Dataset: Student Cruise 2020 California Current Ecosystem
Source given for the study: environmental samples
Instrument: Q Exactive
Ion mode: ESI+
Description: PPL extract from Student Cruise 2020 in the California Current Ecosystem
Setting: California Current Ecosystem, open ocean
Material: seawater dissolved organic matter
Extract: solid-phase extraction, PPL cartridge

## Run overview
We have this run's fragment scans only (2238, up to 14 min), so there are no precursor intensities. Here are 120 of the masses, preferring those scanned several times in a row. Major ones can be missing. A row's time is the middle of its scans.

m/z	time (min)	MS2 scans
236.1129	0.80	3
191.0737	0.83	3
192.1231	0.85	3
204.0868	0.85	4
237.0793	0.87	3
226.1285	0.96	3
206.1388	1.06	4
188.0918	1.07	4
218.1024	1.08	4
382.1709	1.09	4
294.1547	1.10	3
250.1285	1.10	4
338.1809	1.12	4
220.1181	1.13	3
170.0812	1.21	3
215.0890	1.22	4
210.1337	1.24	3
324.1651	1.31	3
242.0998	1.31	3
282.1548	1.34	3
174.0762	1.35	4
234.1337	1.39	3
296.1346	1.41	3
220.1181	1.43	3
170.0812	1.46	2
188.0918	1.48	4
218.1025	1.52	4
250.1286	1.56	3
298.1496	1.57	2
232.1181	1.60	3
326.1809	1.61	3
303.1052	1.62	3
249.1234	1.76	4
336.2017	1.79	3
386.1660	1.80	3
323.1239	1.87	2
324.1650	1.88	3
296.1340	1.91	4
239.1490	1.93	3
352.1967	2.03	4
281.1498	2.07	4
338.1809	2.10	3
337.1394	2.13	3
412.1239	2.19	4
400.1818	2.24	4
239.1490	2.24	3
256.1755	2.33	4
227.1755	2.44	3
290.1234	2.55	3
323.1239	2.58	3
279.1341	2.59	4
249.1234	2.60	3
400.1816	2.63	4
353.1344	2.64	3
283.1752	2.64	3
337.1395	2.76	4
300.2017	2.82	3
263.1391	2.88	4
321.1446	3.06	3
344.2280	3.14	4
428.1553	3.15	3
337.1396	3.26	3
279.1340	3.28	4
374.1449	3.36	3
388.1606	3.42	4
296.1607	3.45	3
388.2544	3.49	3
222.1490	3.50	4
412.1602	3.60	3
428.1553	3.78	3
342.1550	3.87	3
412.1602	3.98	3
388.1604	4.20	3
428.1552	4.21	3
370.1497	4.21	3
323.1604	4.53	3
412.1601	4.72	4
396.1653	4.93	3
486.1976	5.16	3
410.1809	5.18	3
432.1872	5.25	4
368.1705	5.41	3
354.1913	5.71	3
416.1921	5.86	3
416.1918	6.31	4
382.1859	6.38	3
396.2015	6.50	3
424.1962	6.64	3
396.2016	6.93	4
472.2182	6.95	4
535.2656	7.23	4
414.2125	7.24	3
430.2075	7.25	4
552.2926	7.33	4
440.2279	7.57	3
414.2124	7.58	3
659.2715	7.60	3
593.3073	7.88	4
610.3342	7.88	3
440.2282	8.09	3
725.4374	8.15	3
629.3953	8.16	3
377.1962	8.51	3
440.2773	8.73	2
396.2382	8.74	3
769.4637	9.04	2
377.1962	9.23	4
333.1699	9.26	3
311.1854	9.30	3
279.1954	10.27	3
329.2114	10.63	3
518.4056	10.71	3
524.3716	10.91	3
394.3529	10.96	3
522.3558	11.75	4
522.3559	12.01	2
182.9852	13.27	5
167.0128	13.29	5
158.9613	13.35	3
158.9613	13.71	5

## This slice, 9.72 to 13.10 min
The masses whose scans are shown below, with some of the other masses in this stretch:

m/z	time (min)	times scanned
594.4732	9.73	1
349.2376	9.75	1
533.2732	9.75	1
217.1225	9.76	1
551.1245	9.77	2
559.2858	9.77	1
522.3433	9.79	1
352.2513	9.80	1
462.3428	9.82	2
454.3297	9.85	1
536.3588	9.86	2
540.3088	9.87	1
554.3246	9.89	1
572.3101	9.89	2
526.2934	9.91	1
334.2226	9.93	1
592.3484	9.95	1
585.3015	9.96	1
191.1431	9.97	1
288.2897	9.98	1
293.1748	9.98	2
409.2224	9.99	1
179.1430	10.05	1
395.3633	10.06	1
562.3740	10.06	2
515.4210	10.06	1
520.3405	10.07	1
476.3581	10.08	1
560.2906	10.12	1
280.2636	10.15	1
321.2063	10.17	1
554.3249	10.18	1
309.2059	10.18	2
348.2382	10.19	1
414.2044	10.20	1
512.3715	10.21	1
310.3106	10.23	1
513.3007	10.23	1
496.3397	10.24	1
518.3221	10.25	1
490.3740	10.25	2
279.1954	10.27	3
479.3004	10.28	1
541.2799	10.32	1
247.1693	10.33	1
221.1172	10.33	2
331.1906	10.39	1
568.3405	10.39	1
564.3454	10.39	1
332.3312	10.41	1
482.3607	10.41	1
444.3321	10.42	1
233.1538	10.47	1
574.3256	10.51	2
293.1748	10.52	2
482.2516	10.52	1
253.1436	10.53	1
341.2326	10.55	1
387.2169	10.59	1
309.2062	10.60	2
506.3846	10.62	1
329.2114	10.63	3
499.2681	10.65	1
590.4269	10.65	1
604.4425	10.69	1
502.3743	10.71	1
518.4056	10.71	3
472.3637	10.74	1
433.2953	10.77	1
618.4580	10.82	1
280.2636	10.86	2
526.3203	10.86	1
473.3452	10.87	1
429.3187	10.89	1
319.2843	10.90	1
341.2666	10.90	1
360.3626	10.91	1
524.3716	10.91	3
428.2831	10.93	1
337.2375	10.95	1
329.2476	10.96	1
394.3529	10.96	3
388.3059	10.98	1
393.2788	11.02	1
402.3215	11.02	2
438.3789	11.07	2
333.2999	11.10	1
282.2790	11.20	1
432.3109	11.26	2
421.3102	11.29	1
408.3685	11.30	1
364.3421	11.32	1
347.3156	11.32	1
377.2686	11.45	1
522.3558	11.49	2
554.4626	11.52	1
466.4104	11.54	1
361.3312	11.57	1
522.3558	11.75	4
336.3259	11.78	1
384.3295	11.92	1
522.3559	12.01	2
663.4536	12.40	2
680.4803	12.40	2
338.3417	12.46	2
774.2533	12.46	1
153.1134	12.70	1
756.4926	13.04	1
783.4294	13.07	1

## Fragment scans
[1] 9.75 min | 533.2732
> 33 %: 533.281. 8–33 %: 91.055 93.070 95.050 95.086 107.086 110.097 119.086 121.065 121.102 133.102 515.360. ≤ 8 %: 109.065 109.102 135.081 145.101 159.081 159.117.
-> Small ions: 159.117 C12H15+, 145.101 C11H13+, 135.081 C9H11O+, 133.102 C10H13+, 121.102 C9H13+, 121.065 C8H9O+, 119.086 C9H11+, 110.097 C7H12N+, 109.102 C8H13+, 109.065 C7H9O+, 107.086 C8H11+, 95.086 C7H11+, 95.050 C6H7O+, 93.070 C7H9+, 91.055 C7H7+. Possible markers: 91.055 (benzyl or tropylium).

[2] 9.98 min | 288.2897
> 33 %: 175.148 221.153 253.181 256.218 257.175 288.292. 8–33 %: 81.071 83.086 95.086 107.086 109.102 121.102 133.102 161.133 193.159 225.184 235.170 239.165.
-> Ion C17H38NO2+, likely [M+NH4]+ of C17H34O2; structure open. Some main peaks are unassigned, so the spectrum may be mixed.

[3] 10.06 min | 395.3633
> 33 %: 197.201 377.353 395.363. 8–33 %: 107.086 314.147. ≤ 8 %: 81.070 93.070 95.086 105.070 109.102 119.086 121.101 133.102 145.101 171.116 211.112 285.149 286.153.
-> Tentative composition C24H47N2O2+. (p = 0.53).
Peaks:
- 81.070 = C6H9+
- 93.070 = C7H9+
- 95.086 = C7H11+
- 105.070 = C8H9+
- 107.086 = C8H11+
- 109.102 = C8H13+
- 119.086 = C9H11+
- 121.101 = C9H13+
- 133.102 = C10H13+
- 145.101 = C11H13+
- 197.201 = C12H25N2+
- 377.353 = C24H45N2O+ loss of H2O
- 395.363 = C24H47N2O2+ (precursor)

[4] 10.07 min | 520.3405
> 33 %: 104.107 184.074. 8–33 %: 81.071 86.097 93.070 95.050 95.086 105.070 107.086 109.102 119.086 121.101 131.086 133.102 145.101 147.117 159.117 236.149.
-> lysophosphatidylcholine; LPC 18:2; C26H50NO7P; [M+H]+.
Peaks:
- 81.071 = C6H9+
- 86.097 = C5H12N+
- 93.070 = C7H9+
- 95.050 = C6H7O+
- 95.086 = C7H11+
- 104.107 = C5H14NO+
- 105.070 = C8H9+
- 107.086 = C8H11+
- 109.102 = C8H13+
- 119.086 = C9H11+
- 121.101 = C9H13+
- 131.086 = C10H11+
- 133.102 = C10H13+
- 145.101 = C11H13+
- 147.117 = C11H15+
- 159.117 = C12H15+
- 184.074 = C5H15NO4P+

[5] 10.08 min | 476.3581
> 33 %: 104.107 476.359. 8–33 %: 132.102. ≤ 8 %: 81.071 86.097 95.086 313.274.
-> Tentative composition C25H50NO7+. (p = 0.72).
Peaks:
- 104.107 = C5H14NO+
- 132.102 = C6H14NO2+
- 476.359 = C25H50NO7+ (precursor)

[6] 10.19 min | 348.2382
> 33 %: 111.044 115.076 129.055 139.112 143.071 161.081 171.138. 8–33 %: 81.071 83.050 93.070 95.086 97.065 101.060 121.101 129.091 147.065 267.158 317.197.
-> Ion C17H34NO6+, likely [M+NH4]+ of C17H30O6; structure open. (p = 0.98). Class: Fatty Acyls.
Peaks:
- 81.071 = C6H9+
- 83.050 = C5H7O+
- 93.070 = C7H9+
- 95.086 = C7H11+
- 97.065 = C6H9O+
- 101.060 = C5H9O2+
- 111.044 = C6H7O2+
- 115.076 = C6H11O2+
- 121.101 = C9H13+
- 129.055 = C6H9O3+
- 129.091 = C7H13O2+
- 139.112 = C9H15O+
- 143.071 = C7H11O3+
- 147.065 = C6H11O4+
- 161.081 = C7H13O4+
- 171.138 = C10H19O2+
- 317.197 = C16H29O6+ loss of CH5N

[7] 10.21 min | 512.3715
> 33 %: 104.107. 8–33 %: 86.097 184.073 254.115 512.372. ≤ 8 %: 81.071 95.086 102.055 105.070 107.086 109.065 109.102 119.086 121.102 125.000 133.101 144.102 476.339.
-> Ion C25H55NO7P+, likely [M+H]+ of C25H54NO7P; structure open. (p = 0.92). Class: Glycerophospholipids.
Possible structures for C25H54NO7P [M+H]+ (probability):
- 0.24 1-O-(2-methoxyhexadecyl)-glycerol-3-phosphocholine, CCCCCCCCCCCCCCC(COCC(O)COP(=O)([O-])OCC[N+](C)(C)C)OC
- 0.76 something else
Peaks:
- 86.097 = C5H12N+
- 104.107 = C5H14NO+
- 107.086 = C8H11+
- 109.102 = C8H13+
- 125.000 = C2H6O4P+
- 144.102 = C7H14NO2+
- 184.073 = C5H15NO4P+
- 254.115 = C9H21NO5P+
- 512.372 = C25H55NO7P+ (precursor)

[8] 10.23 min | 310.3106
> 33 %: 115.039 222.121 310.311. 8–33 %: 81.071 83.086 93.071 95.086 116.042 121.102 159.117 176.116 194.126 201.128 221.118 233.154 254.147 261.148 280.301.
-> Tentative composition C20H40NO+. Some main peaks are unassigned, so the spectrum may be mixed.

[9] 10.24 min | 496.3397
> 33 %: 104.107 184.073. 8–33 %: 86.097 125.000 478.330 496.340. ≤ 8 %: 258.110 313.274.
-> [M+H]+ of LPC 16:0, C24H50NO7P (rule-based lipid annotation).
Peaks:
- 86.097 = C5H12N+
- 104.107 = C5H14NO+
- 125.000 = C2H6O4P+
- 184.073 = C5H15NO4P+
- 478.330 = C24H49NO6P+ loss of H2O
- 496.340 = C24H51NO7P+ (precursor)

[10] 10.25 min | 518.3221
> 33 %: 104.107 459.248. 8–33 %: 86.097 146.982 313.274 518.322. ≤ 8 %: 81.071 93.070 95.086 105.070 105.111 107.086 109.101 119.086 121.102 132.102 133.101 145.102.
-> Appears at about the same time as scan 9, and the two masses fit one molecule, C24H50NO7P, as [M+H]+ there and [M+Na]+ here. Lipid LPC 16:0 (C24H50NO7P, [M+Na]+), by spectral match. Class: lysophosphatidylcholine.
Peaks:
- 81.071 = C6H9+
- 86.097 = C5H12N+
- 95.086 = C7H11+
- 104.107 = C5H14NO+
- 109.101 = C8H13+
- 146.982 = C2H5NaO4P+
- 313.274 = C19H37O3+
- 459.248 = C21H41NaO7P+ loss of C3H9N
- 518.322 = C24H50NNaO7P+ (precursor)

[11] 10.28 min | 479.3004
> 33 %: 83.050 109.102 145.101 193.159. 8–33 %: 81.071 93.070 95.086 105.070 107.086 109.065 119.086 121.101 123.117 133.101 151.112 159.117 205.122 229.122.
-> Ion formula C27H43O7+; adduct and structure open. (p = 1.00).
Peaks:
- 81.071 = C6H9+
- 83.050 = C5H7O+
- 93.070 = C7H9+
- 95.086 = C7H11+
- 105.070 = C8H9+
- 107.086 = C8H11+
- 109.065 = C7H9O+
- 109.102 = C8H13+
- 119.086 = C9H11+
- 121.101 = C9H13+
- 123.117 = C9H15+
- 133.101 = C10H13+
- 145.101 = C11H13+
- 151.112 = C10H15O+
- 159.117 = C12H15+
- 193.159 = C13H21O+
- 205.122 = C13H17O2+

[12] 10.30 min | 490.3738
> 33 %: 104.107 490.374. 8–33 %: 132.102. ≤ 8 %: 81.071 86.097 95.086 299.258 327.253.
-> Ion formula C26H52NO7+; adduct and structure open. (p = 0.99).
Peaks:
- 104.107 = C5H14NO+
- 132.102 = C6H14NO2+
- 490.374 = C26H52NO7+ (precursor)

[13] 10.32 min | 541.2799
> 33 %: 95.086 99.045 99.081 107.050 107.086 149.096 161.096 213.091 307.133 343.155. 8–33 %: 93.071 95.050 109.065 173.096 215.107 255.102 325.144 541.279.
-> Ion formula C31H41O8+; adduct and structure open. (p = 0.99).
Peaks:
- 93.071 = C7H9+
- 95.050 = C6H7O+
- 95.086 = C7H11+
- 99.045 = C5H7O2+
- 99.081 = C6H11O+
- 107.050 = C7H7O+
- 107.086 = C8H11+
- 109.065 = C7H9O+
- 149.096 = C10H13O+
- 161.096 = C11H13O+
- 173.096 = C12H13O+
- 213.091 = C14H13O2+
- 215.107 = C14H15O2+
- 307.133 = C20H19O3+
- 325.144 = C20H21O4+
- 343.155 = C20H23O5+
- 541.279 = C31H41O8+ (precursor)

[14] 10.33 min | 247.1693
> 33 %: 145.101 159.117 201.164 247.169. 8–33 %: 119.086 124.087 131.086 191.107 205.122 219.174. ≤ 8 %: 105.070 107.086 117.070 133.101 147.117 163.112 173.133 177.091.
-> Ion formula C16H23O2+; adduct and structure open. (p = 1.00).
Peaks:
- 105.070 = C8H9+
- 107.086 = C8H11+
- 117.070 = C9H9+
- 119.086 = C9H11+
- 131.086 = C10H11+
- 133.101 = C10H13+
- 145.101 = C11H13+
- 147.117 = C11H15+
- 159.117 = C12H15+ loss of C4H8O2
- 163.112 = C11H15O+ loss of C5H8O
- 173.133 = C13H17+ loss of C3H6O2
- 177.091 = C11H13O2+ loss of C5H10
- 191.107 = C12H15O2+ loss of C4H8
- 201.164 = C15H21+ loss of CH2O2
- 205.122 = C13H17O2+ loss of C3H6
- 219.174 = C15H23O+ loss of CO
- 247.169 = C16H23O2+ (precursor)

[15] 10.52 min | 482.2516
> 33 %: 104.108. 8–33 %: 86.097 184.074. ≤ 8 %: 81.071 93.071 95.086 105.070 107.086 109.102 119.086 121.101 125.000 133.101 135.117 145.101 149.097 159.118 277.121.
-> Candidate ion formulas, none certain: C21H41NO9P+, score 0.65; C26H37NNaO6+, score 0.15. If right, neutral C21H40NO9P, [M+H]+. If C21H41NO9P+: fragments: 184.074 C5H15NO4P+, 125.000 C2H6O4P+, 109.102 C8H13+, 107.086 C8H11+, 104.108 C5H14NO+, 95.086 C7H11+, 93.071 C7H9+, 86.097 C5H12N+.

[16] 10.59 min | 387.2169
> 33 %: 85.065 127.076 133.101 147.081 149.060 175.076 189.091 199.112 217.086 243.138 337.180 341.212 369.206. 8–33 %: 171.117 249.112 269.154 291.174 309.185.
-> Ion formula C23H31O5+; adduct and structure open. (p = 1.00).
Peaks:
- 85.065 = C5H9O+
- 127.076 = C7H11O2+
- 133.101 = C10H13+
- 147.081 = C10H11O+
- 149.060 = C9H9O2+
- 171.117 = C13H15+
- 175.076 = C11H11O2+
- 189.091 = C12H13O2+
- 199.112 = C14H15O+
- 217.086 = C13H13O3+
- 243.138 = C16H19O2+
- 269.154 = C18H21O2+
- 291.174 = C21H23O+
- 309.185 = C21H25O2+ loss of C2H6O3
- 337.180 = C22H25O3+
- 341.212 = C22H29O3+ loss of CH2O2
- 369.206 = C23H29O4+ loss of H2O

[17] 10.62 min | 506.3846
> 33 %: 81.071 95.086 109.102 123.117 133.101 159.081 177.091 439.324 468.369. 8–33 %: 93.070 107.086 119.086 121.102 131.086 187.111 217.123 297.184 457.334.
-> Ion formula C30H52NO5+; adduct and structure open. (p = 0.93).
Peaks:
- 81.071 = C6H9+
- 93.070 = C7H9+
- 95.086 = C7H11+
- 107.086 = C8H11+
- 109.102 = C8H13+
- 119.086 = C9H11+
- 121.102 = C9H13+
- 123.117 = C9H15+
- 131.086 = C10H11+
- 133.101 = C10H13+
- 159.081 = C11H11O+
- 217.123 = C14H17O2+
- 457.334 = C29H45O4+
- 468.369 = C27H50NO5+ loss of C3H2

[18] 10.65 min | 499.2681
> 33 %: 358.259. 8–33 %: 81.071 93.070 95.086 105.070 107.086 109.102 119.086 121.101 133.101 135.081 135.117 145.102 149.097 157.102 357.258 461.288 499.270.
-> Small ions: 157.102 C12H13+, 149.097 C10H13O+, 145.102 C11H13+, 135.117 C10H15+, 135.081 C9H11O+, 133.101 C10H13+, 121.101 C9H13+, 119.086 C9H11+, 109.102 C8H13+, 107.086 C8H11+, 105.070 C8H9+, 95.086 C7H11+, 93.070 C7H9+, 81.071 C6H9+.

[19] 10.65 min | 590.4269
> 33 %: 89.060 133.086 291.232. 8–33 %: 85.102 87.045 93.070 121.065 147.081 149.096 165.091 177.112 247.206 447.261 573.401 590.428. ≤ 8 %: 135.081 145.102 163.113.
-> Ion formula C31H60NO9+; adduct and structure open. (p = 1.00). Class: Phenol ethers.
Peaks:
- 85.102 = C6H13+
- 87.045 = C4H7O2+
- 93.070 = C7H9+
- 121.065 = C8H9O+
- 135.081 = C9H11O+
- 145.102 = C11H13+
- 147.081 = C10H11O+
- 149.096 = C10H13O+
- 163.113 = C11H15O+
- 165.091 = C10H13O2+
- 247.206 = C17H27O+
- 291.232 = C19H31O2+
- 447.261 = C22H39O9+
- 573.401 = C31H57O9+ loss of NH3
- 590.428 = C31H60NO9+ (precursor)

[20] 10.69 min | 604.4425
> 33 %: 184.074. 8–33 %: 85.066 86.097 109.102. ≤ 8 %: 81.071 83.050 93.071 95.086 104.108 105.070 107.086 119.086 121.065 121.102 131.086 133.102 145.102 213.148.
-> Small ions: 133.102 C10H13+, 131.086 C10H11+, 121.102 C9H13+, 121.065 C8H9O+, 119.086 C9H11+, 109.102 C8H13+, 107.086 C8H11+, 105.070 C8H9+, 104.108 C5H14NO+, 95.086 C7H11+, 93.071 C7H9+, 86.097 C5H12N+, 85.066 C5H9O+, 83.050 C5H7O+.

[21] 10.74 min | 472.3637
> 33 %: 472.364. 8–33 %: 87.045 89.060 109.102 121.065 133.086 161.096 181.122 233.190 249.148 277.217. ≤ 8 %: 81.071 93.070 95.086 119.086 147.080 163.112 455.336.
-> Ion C26H50NO6+, likely [M+NH4]+ of C26H46O6; structure open. (p = 0.93).
Possible structures for C26H46O6 [M+NH4]+ (probability):
- 0.17 CCOCCOCCOCCOCCOCCOc1ccc(C(C)(C)CC(C)(C)C)cc1
- 0.11 CCC(C)(C)c1ccc(OCCOCCOCCOCCOCCO)c(C(C)(C)CC)c1
- 0.72 something else
Peaks:
- 81.071 = C6H9+
- 87.045 = C4H7O2+
- 93.070 = C7H9+
- 95.086 = C7H11+
- 109.102 = C8H13+
- 119.086 = C9H11+
- 121.065 = C8H9O+
- 147.080 = C10H11O+
- 161.096 = C11H13O+
- 163.112 = C11H15O+
- 181.122 = C11H17O2+
- 233.190 = C16H25O+
- 472.364 = C26H50NO6+ (precursor)

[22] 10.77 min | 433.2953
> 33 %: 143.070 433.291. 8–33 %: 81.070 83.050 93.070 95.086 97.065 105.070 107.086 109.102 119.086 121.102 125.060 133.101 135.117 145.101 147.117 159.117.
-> Ion formula C26H41O5+; adduct and structure open. (p = 1.00).
Peaks:
- 81.070 = C6H9+
- 83.050 = C5H7O+
- 93.070 = C7H9+
- 95.086 = C7H11+
- 97.065 = C6H9O+
- 105.070 = C8H9+
- 107.086 = C8H11+
- 109.102 = C8H13+
- 119.086 = C9H11+
- 121.102 = C9H13+
- 125.060 = C7H9O2+
- 133.101 = C10H13+
- 135.117 = C10H15+
- 143.070 = C7H11O3+
- 145.101 = C11H13+
- 147.117 = C11H15+
- 159.117 = C12H15+
- 433.291 = C26H41O5+ (precursor)

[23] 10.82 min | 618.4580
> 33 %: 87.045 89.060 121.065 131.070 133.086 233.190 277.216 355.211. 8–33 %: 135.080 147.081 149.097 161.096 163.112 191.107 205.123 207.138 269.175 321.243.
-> Ion C33H64NO9+, likely [M+NH4]+ of C33H60O9; structure open. (p = 0.94).
Peaks:
- 87.045 = C4H7O2+
- 121.065 = C8H9O+
- 131.070 = C6H11O3+
- 135.080 = C9H11O+
- 147.081 = C10H11O+
- 149.097 = C10H13O+
- 161.096 = C11H13O+
- 163.112 = C11H15O+
- 191.107 = C12H15O2+
- 205.123 = C13H17O2+
- 207.138 = C13H19O2+
- 233.190 = C16H25O+
- 269.175 = C15H25O4+
- 321.243 = C20H33O3+

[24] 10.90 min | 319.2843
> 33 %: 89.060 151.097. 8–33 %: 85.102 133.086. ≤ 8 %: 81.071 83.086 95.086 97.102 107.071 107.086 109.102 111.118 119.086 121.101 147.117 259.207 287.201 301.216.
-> Tentative: Triethylene Glycol Monododecyl Ether (C18H38O4, [M+H]+), CCCCCCCCCCCCOCCOCCOCCO, or a close isomer. Chain isomers are possible.
Peaks:
- 85.102 = C6H13+
- 97.102 = C7H13+
- 107.071 = C4H11O3+
- 111.118 = C8H15+
- 151.097 = C6H15O4+

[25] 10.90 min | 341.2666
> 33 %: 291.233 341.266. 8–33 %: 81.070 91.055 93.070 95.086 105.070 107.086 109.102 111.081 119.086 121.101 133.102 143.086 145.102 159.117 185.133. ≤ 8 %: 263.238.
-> Elutes with scan 24, and the two masses fit one molecule, C18H38O4, as [M+H]+ there and [M+Na]+ here. The ion is then C18H38NaO4+.
Peaks:
- 81.070 = C6H9+
- 91.055 = C7H7+
- 93.070 = C7H9+
- 95.086 = C7H11+
- 105.070 = C8H9+
- 107.086 = C8H11+
- 109.102 = C8H13+
- 111.081 = C7H11O+
- 119.086 = C9H11+
- 121.101 = C9H13+
- 133.102 = C10H13+
- 263.238 = C18H31O+
- 341.266 = C18H38NaO4+ (precursor)

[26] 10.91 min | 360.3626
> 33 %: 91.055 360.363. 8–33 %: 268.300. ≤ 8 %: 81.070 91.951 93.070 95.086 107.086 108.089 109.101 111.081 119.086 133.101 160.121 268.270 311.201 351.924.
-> Ion formula C25H46N+; adduct and structure open. (p = 1.00). Class: Benzene and substituted derivatives.
Peaks:
- 91.055 = C7H7+
- 107.086 = C8H11+
- 268.300 = C18H38N+ loss of C7H8
- 360.363 = C25H46N+ (precursor)

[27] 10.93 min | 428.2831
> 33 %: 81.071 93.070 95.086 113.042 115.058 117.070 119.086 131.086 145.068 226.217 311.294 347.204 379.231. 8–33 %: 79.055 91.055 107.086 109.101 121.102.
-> Ion formula C23H42NO4S+; adduct and structure open. (p = 0.98).
Peaks:
- 79.055 = C6H7+
- 81.071 = C6H9+
- 91.055 = C7H7+
- 93.070 = C7H9+
- 95.086 = C7H11+
- 107.086 = C8H11+
- 109.101 = C8H13+
- 113.042 = C6H9S+
- 115.058 = C6H11S+
- 117.070 = C9H9+
- 119.086 = C9H11+
- 121.102 = C9H13+
- 131.086 = C10H11+
- 145.068 = C7H13OS+
- 226.217 = C14H28NO+
- 347.204 = C21H31O2S+
- 379.231 = C22H35O3S+

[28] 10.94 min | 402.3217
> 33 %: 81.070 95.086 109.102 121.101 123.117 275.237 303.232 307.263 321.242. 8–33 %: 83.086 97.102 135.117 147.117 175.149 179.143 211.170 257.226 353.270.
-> Ion C22H44NO5+, likely [M+NH4]+ of C22H40O5; structure open. (p = 0.95).
Peaks:
- 81.070 = C6H9+
- 83.086 = C6H11+
- 95.086 = C7H11+
- 97.102 = C7H13+
- 109.102 = C8H13+
- 121.101 = C9H13+
- 123.117 = C9H15+
- 135.117 = C10H15+
- 147.117 = C11H15+
- 175.149 = C13H19+
- 179.143 = C12H19O+
- 211.170 = C13H23O2+
- 275.237 = C19H31O+
- 303.232 = C20H31O2+
- 307.263 = C20H35O2+
- 353.270 = C21H37O4+

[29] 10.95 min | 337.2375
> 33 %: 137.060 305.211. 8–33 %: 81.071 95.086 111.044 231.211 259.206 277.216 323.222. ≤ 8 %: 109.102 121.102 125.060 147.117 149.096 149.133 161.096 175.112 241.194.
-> Ion C20H33O4+, likely [M+H]+ of C20H32O4; structure open. (p = 0.91).
Peaks:
- 81.071 = C6H9+
- 95.086 = C7H11+
- 109.102 = C8H13+
- 111.044 = C6H7O2+
- 121.102 = C9H13+
- 125.060 = C7H9O2+
- 137.060 = C8H9O2+
- 147.117 = C11H15+
- 149.096 = C10H13O+
- 149.133 = C11H17+
- 161.096 = C11H13O+
- 175.112 = C12H15O+
- 231.211 = C17H27+
- 277.216 = C18H29O2+ loss of C2H4O2
- 323.222 = C19H31O4+ loss of CH2

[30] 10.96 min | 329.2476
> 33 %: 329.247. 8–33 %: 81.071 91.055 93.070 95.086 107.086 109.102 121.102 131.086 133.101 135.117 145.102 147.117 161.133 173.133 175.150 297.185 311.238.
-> Ion formula C22H33O2+; adduct and structure open. (p = 1.00).
Peaks:
- 81.071 = C6H9+
- 91.055 = C7H7+
- 93.070 = C7H9+
- 95.086 = C7H11+
- 107.086 = C8H11+
- 109.102 = C8H13+
- 121.102 = C9H13+
- 131.086 = C10H11+
- 133.101 = C10H13+
- 135.117 = C10H15+
- 145.102 = C11H13+
- 147.117 = C11H15+
- 161.133 = C12H17+
- 173.133 = C13H17+
- 175.150 = C13H19+
- 311.238 = C22H31O+ loss of H2O
- 329.247 = C22H33O2+ (precursor)

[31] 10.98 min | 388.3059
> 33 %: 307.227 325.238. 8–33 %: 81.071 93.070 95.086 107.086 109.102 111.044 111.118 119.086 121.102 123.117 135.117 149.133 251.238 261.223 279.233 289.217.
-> Ion C21H42NO5+, likely [M+NH4]+ of C21H38O5; structure open. (p = 0.96).
Peaks:
- 81.071 = C6H9+
- 93.070 = C7H9+
- 95.086 = C7H11+
- 107.086 = C8H11+
- 109.102 = C8H13+
- 111.044 = C6H7O2+
- 111.118 = C8H15+
- 119.086 = C9H11+
- 121.102 = C9H13+
- 123.117 = C9H15+
- 135.117 = C10H15+
- 149.133 = C11H17+
- 251.238 = C17H31O+
- 261.223 = C18H29O+
- 279.233 = C18H31O2+
- 289.217 = C19H29O2+
- 307.227 = C19H31O3+
- 325.238 = C19H33O4+

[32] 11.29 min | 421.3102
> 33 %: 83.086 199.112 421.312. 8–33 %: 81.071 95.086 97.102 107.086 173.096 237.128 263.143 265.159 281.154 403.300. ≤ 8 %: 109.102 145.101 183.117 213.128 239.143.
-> Ion formula C29H41O2+; adduct and structure open. (p = 0.94).
Peaks:
- 81.071 = C6H9+
- 83.086 = C6H11+
- 95.086 = C7H11+
- 97.102 = C7H13+
- 107.086 = C8H11+
- 109.102 = C8H13+
- 145.101 = C11H13+
- 173.096 = C12H13O+
- 183.117 = C14H15+
- 199.112 = C14H15O+
- 213.128 = C15H17O+
- 237.128 = C17H17O+
- 239.143 = C17H19O+
- 265.159 = C19H21O+
- 281.154 = C19H21O2+
- 403.300 = C29H39O+ loss of H2O
- 421.312 = C29H41O2+ (precursor)

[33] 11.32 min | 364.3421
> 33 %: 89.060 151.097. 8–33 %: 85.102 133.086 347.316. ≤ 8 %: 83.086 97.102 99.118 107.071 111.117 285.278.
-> Tentatively 2-[2-(2-tetradecoxyethoxy)ethoxy]ethanol, CCCCCCCCCCCCCCOCCOCCOCCO or a related isomer (C20H42O4, [M+NH4]+). (p = 0.61). Class: Organooxygen compounds.
Peaks:
- 85.102 = C6H13+
- 107.071 = C4H11O3+
- 151.097 = C6H15O4+
- 347.316 = C20H43O4+ loss of NH3

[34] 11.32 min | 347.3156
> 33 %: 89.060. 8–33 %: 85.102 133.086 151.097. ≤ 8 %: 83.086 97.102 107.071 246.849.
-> Elutes with scan 33, and the two masses fit one molecule, C20H42O4, as [M+NH4]+ there and [M+H]+ here. The ion is then C20H43O4+.
Peaks:
- 85.102 = C6H13+
- 107.071 = C4H11O3+
- 151.097 = C6H15O4+

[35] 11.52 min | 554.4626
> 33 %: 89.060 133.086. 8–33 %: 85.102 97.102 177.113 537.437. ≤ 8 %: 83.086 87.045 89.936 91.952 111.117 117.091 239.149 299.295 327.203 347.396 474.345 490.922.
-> Ion C29H64NO8+, likely [M+NH4]+ of C29H60O8; structure open. (p = 0.98). Class: Organooxygen compounds.
Possible structures for C29H60O8 [M+NH4]+ (probability):
- 0.48 CCCCCCCCCCCCCCCOCCOCCOCCOCCOCCOCCOCCO
- 0.52 something else
Peaks:
- 83.086 = C6H11+
- 85.102 = C6H13+
- 87.045 = C4H7O2+
- 97.102 = C7H13+
- 111.117 = C8H15+
- 117.091 = C6H13O2+
- 299.295 = C19H39O2+
- 327.203 = C14H31O8+
- 537.437 = C29H61O8+ loss of NH3

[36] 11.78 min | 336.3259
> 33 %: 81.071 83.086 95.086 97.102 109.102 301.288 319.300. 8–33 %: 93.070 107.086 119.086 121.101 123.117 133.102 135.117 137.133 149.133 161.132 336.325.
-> Ion C22H42NO+, likely [M+H]+ of C22H41NO; structure open. (p = 0.95).
Peaks:
- 81.071 = C6H9+
- 83.086 = C6H11+
- 93.070 = C7H9+
- 95.086 = C7H11+
- 97.102 = C7H13+
- 107.086 = C8H11+
- 109.102 = C8H13+
- 119.086 = C9H11+
- 121.101 = C9H13+
- 123.117 = C9H15+
- 133.102 = C10H13+
- 135.117 = C10H15+
- 137.133 = C10H17+
- 149.133 = C11H17+
- 161.132 = C12H17+
- 319.300 = C22H39O+ loss of NH3
- 336.325 = C22H42NO+ (precursor)

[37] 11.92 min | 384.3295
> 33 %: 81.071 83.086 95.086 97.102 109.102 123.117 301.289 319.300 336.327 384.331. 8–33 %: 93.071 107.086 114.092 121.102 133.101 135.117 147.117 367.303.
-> Ion C23H46NOS+, likely [M+H]+ of C23H45NOS; structure open. (p = 0.85).
Peaks:
- 81.071 = C6H9+
- 83.086 = C6H11+
- 93.071 = C7H9+
- 95.086 = C7H11+
- 97.102 = C7H13+
- 107.086 = C8H11+
- 109.102 = C8H13+
- 114.092 = C6H12NO+
- 121.102 = C9H13+
- 123.117 = C9H15+
- 133.101 = C10H13+
- 135.117 = C10H15+
- 147.117 = C11H15+
- 301.289 = C22H37+
- 319.300 = C22H39O+
- 336.327 = C22H42NO+ loss of CH4S
- 384.331 = C23H46NOS+ (precursor)

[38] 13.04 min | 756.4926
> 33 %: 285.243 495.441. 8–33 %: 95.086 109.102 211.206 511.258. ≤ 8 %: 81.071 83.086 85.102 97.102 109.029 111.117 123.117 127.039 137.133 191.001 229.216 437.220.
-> The fragments point to sulfoquinovosyldiacylglycerol: SQDG 14:0_14:0, C37H70O12S, [M+NH4]+.
Peaks:
- 81.071 = C6H9+
- 85.102 = C6H13+
- 95.086 = C7H11+
- 97.102 = C7H13+
- 109.102 = C8H13+
- 123.117 = C9H15+
- 211.206 = C14H27O+
- 285.243 = C17H33O3+
- 495.441 = C31H59O4+
- 511.258 = C23H43O10S+

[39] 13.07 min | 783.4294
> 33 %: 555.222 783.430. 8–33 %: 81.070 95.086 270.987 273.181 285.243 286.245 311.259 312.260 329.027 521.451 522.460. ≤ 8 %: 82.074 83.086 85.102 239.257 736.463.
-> Comes out with scan 38, and together they fit one molecule, C37H70O12S, as [M+NH4]+ there and [M+2Na-H]+ here. Going by this scan only: Small ions: 95.086 C7H11+, 85.102 C6H13+, 83.086 C6H11+, 81.070 C6H9+.

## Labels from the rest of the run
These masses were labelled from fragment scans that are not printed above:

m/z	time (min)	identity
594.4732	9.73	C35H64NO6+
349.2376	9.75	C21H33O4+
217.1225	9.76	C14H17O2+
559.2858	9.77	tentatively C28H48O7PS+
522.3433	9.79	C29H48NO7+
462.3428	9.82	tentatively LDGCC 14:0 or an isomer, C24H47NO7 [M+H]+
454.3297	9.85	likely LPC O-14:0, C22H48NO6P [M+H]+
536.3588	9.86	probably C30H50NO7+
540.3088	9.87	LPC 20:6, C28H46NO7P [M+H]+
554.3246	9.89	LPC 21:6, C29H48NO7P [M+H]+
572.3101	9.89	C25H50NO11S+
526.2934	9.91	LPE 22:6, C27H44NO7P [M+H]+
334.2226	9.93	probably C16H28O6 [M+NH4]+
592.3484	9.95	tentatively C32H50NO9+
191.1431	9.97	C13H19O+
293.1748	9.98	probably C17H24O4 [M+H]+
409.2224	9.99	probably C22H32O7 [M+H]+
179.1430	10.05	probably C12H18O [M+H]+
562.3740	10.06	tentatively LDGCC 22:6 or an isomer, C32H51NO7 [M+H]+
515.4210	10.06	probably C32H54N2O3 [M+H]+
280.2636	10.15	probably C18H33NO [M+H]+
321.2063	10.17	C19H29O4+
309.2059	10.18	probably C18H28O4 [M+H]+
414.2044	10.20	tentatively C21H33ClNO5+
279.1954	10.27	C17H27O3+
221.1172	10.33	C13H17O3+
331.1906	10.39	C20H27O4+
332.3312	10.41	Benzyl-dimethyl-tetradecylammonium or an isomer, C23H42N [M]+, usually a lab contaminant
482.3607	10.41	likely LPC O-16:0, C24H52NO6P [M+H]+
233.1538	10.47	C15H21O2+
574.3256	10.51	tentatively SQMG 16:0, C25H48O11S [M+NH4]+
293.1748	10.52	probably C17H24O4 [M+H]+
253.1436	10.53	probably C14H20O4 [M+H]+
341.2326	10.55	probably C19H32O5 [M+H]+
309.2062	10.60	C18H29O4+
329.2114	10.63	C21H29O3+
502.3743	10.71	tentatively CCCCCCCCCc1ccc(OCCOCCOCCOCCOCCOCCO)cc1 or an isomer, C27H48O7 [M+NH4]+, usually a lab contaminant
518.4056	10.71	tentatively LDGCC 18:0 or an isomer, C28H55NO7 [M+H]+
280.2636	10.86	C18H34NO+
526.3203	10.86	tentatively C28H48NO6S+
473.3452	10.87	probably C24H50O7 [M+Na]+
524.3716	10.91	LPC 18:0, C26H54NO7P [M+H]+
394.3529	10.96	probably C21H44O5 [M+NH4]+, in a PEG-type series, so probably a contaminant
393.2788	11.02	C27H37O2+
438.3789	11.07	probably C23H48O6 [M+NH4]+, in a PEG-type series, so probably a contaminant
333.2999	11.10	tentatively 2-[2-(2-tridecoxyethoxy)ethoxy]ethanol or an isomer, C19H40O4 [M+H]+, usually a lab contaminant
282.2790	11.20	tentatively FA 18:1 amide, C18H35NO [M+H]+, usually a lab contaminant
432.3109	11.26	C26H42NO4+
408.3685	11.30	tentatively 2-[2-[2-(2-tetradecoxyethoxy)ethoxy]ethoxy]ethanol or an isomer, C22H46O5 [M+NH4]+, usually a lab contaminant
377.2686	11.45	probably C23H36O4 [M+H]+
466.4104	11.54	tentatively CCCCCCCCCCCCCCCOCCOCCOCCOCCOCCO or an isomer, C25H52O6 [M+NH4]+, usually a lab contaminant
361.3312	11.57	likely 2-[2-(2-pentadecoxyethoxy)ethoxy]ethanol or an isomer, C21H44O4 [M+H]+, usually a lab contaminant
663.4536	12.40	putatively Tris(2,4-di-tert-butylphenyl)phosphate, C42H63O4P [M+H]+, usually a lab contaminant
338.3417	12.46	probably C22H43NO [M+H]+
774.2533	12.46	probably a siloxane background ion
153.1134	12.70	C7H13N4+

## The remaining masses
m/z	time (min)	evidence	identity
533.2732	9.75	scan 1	unknown
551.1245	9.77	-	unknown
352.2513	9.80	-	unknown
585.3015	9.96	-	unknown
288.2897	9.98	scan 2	probably C17H34O2 [M+NH4]+ (the spectrum may be mixed)
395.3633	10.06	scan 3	tentatively C24H47N2O2+
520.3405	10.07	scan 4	LPC 18:2, C26H50NO7P [M+H]+
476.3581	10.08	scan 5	tentatively C25H50NO7+
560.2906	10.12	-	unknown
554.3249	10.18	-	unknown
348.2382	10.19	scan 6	probably C17H30O6 [M+NH4]+
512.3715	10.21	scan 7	probably C25H54NO7P [M+H]+
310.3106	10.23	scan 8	tentatively C20H40NO+ (the spectrum may be mixed)
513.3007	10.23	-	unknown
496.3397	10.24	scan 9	LPC 16:0, C24H50NO7P [M+H]+
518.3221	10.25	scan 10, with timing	probably [M+Na]+ of the molecule that gives 496.3397 (LPC 16:0)
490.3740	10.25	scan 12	C26H52NO7+
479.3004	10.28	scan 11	C27H43O7+
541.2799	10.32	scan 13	C31H41O8+
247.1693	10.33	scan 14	C16H23O2+
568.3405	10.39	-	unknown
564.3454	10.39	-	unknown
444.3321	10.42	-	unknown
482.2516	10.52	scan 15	unknown
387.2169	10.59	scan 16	C23H31O5+
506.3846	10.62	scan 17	C30H52NO5+
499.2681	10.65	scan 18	unknown
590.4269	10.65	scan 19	C31H60NO9+, in a PEG-type series, so probably a contaminant
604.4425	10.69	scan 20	unknown
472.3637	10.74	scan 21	probably C26H46O6 [M+NH4]+
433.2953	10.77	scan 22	C26H41O5+
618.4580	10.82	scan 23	probably C33H60O9 [M+NH4]+
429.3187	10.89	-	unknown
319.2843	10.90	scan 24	tentatively Triethylene Glycol Monododecyl Ether or an isomer, C18H38O4 [M+H]+, usually a lab contaminant
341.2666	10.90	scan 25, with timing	probably [M+Na]+ of the molecule that gives 319.2843 (tentatively Triethylene Glycol Monododecyl Ether or an isomer), usually a lab contaminant
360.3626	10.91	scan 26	C25H46N+
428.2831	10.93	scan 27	C23H42NO4S+
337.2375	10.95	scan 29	probably C20H32O4 [M+H]+
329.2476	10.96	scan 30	C22H33O2+
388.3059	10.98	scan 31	probably C21H38O5 [M+NH4]+
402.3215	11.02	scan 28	probably C22H40O5 [M+NH4]+
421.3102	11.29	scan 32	C29H41O2+
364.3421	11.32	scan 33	tentatively 2-[2-(2-tetradecoxyethoxy)ethoxy]ethanol or an isomer, C20H42O4 [M+NH4]+, usually a lab contaminant
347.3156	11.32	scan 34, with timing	probably [M+H]+ of the molecule that gives 364.3421 (tentatively 2-[2-(2-tetradecoxyethoxy)ethoxy]ethanol or an isomer), usually a lab contaminant
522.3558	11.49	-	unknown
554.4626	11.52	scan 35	probably C29H60O8 [M+NH4]+, in a PEG-type series, so probably a contaminant
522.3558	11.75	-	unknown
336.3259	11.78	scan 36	probably C22H41NO [M+H]+
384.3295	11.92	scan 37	probably C23H45NOS [M+H]+
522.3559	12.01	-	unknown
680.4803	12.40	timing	probably [M+NH4]+ of the molecule that gives 663.4536 (putatively Tris(2,4-di-tert-butylphenyl)phosphate), usually a lab contaminant
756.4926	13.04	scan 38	SQDG 14:0_14:0, C37H70O12S [M+NH4]+
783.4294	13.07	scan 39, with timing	probably [M+2Na-H]+ of the molecule that gives 756.4926 (SQDG 14:0_14:0)

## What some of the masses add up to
- At 10.24 min, 2 masses probably come from one molecule, LPC 16:0 (C24H50NO7P): 496.3397 [M+H]+ and 518.3221 [M+Na]+.
- At 10.90 min, 2 masses probably come from one molecule, tentatively Triethylene Glycol Monododecyl Ether or an isomer (C18H38O4), usually a lab contaminant: 319.2843 [M+H]+ and 341.2666 [M+Na]+.
- At 11.32 min, 2 masses probably come from one molecule, tentatively 2-[2-(2-tetradecoxyethoxy)ethoxy]ethanol or an isomer (C20H42O4), usually a lab contaminant: 364.3421 [M+NH4]+ and 347.3156 [M+H]+.
- At 12.40 min, 2 masses probably come from one molecule, putatively Tris(2,4-di-tert-butylphenyl)phosphate (C42H63O4P), usually a lab contaminant: 663.4536 [M+H]+ and 680.4803 [M+NH4]+.
- At 13.04 min, 2 masses probably come from one molecule, SQDG 14:0_14:0 (C37H70O12S): 756.4926 [M+NH4]+ and 783.4294 [M+2Na-H]+.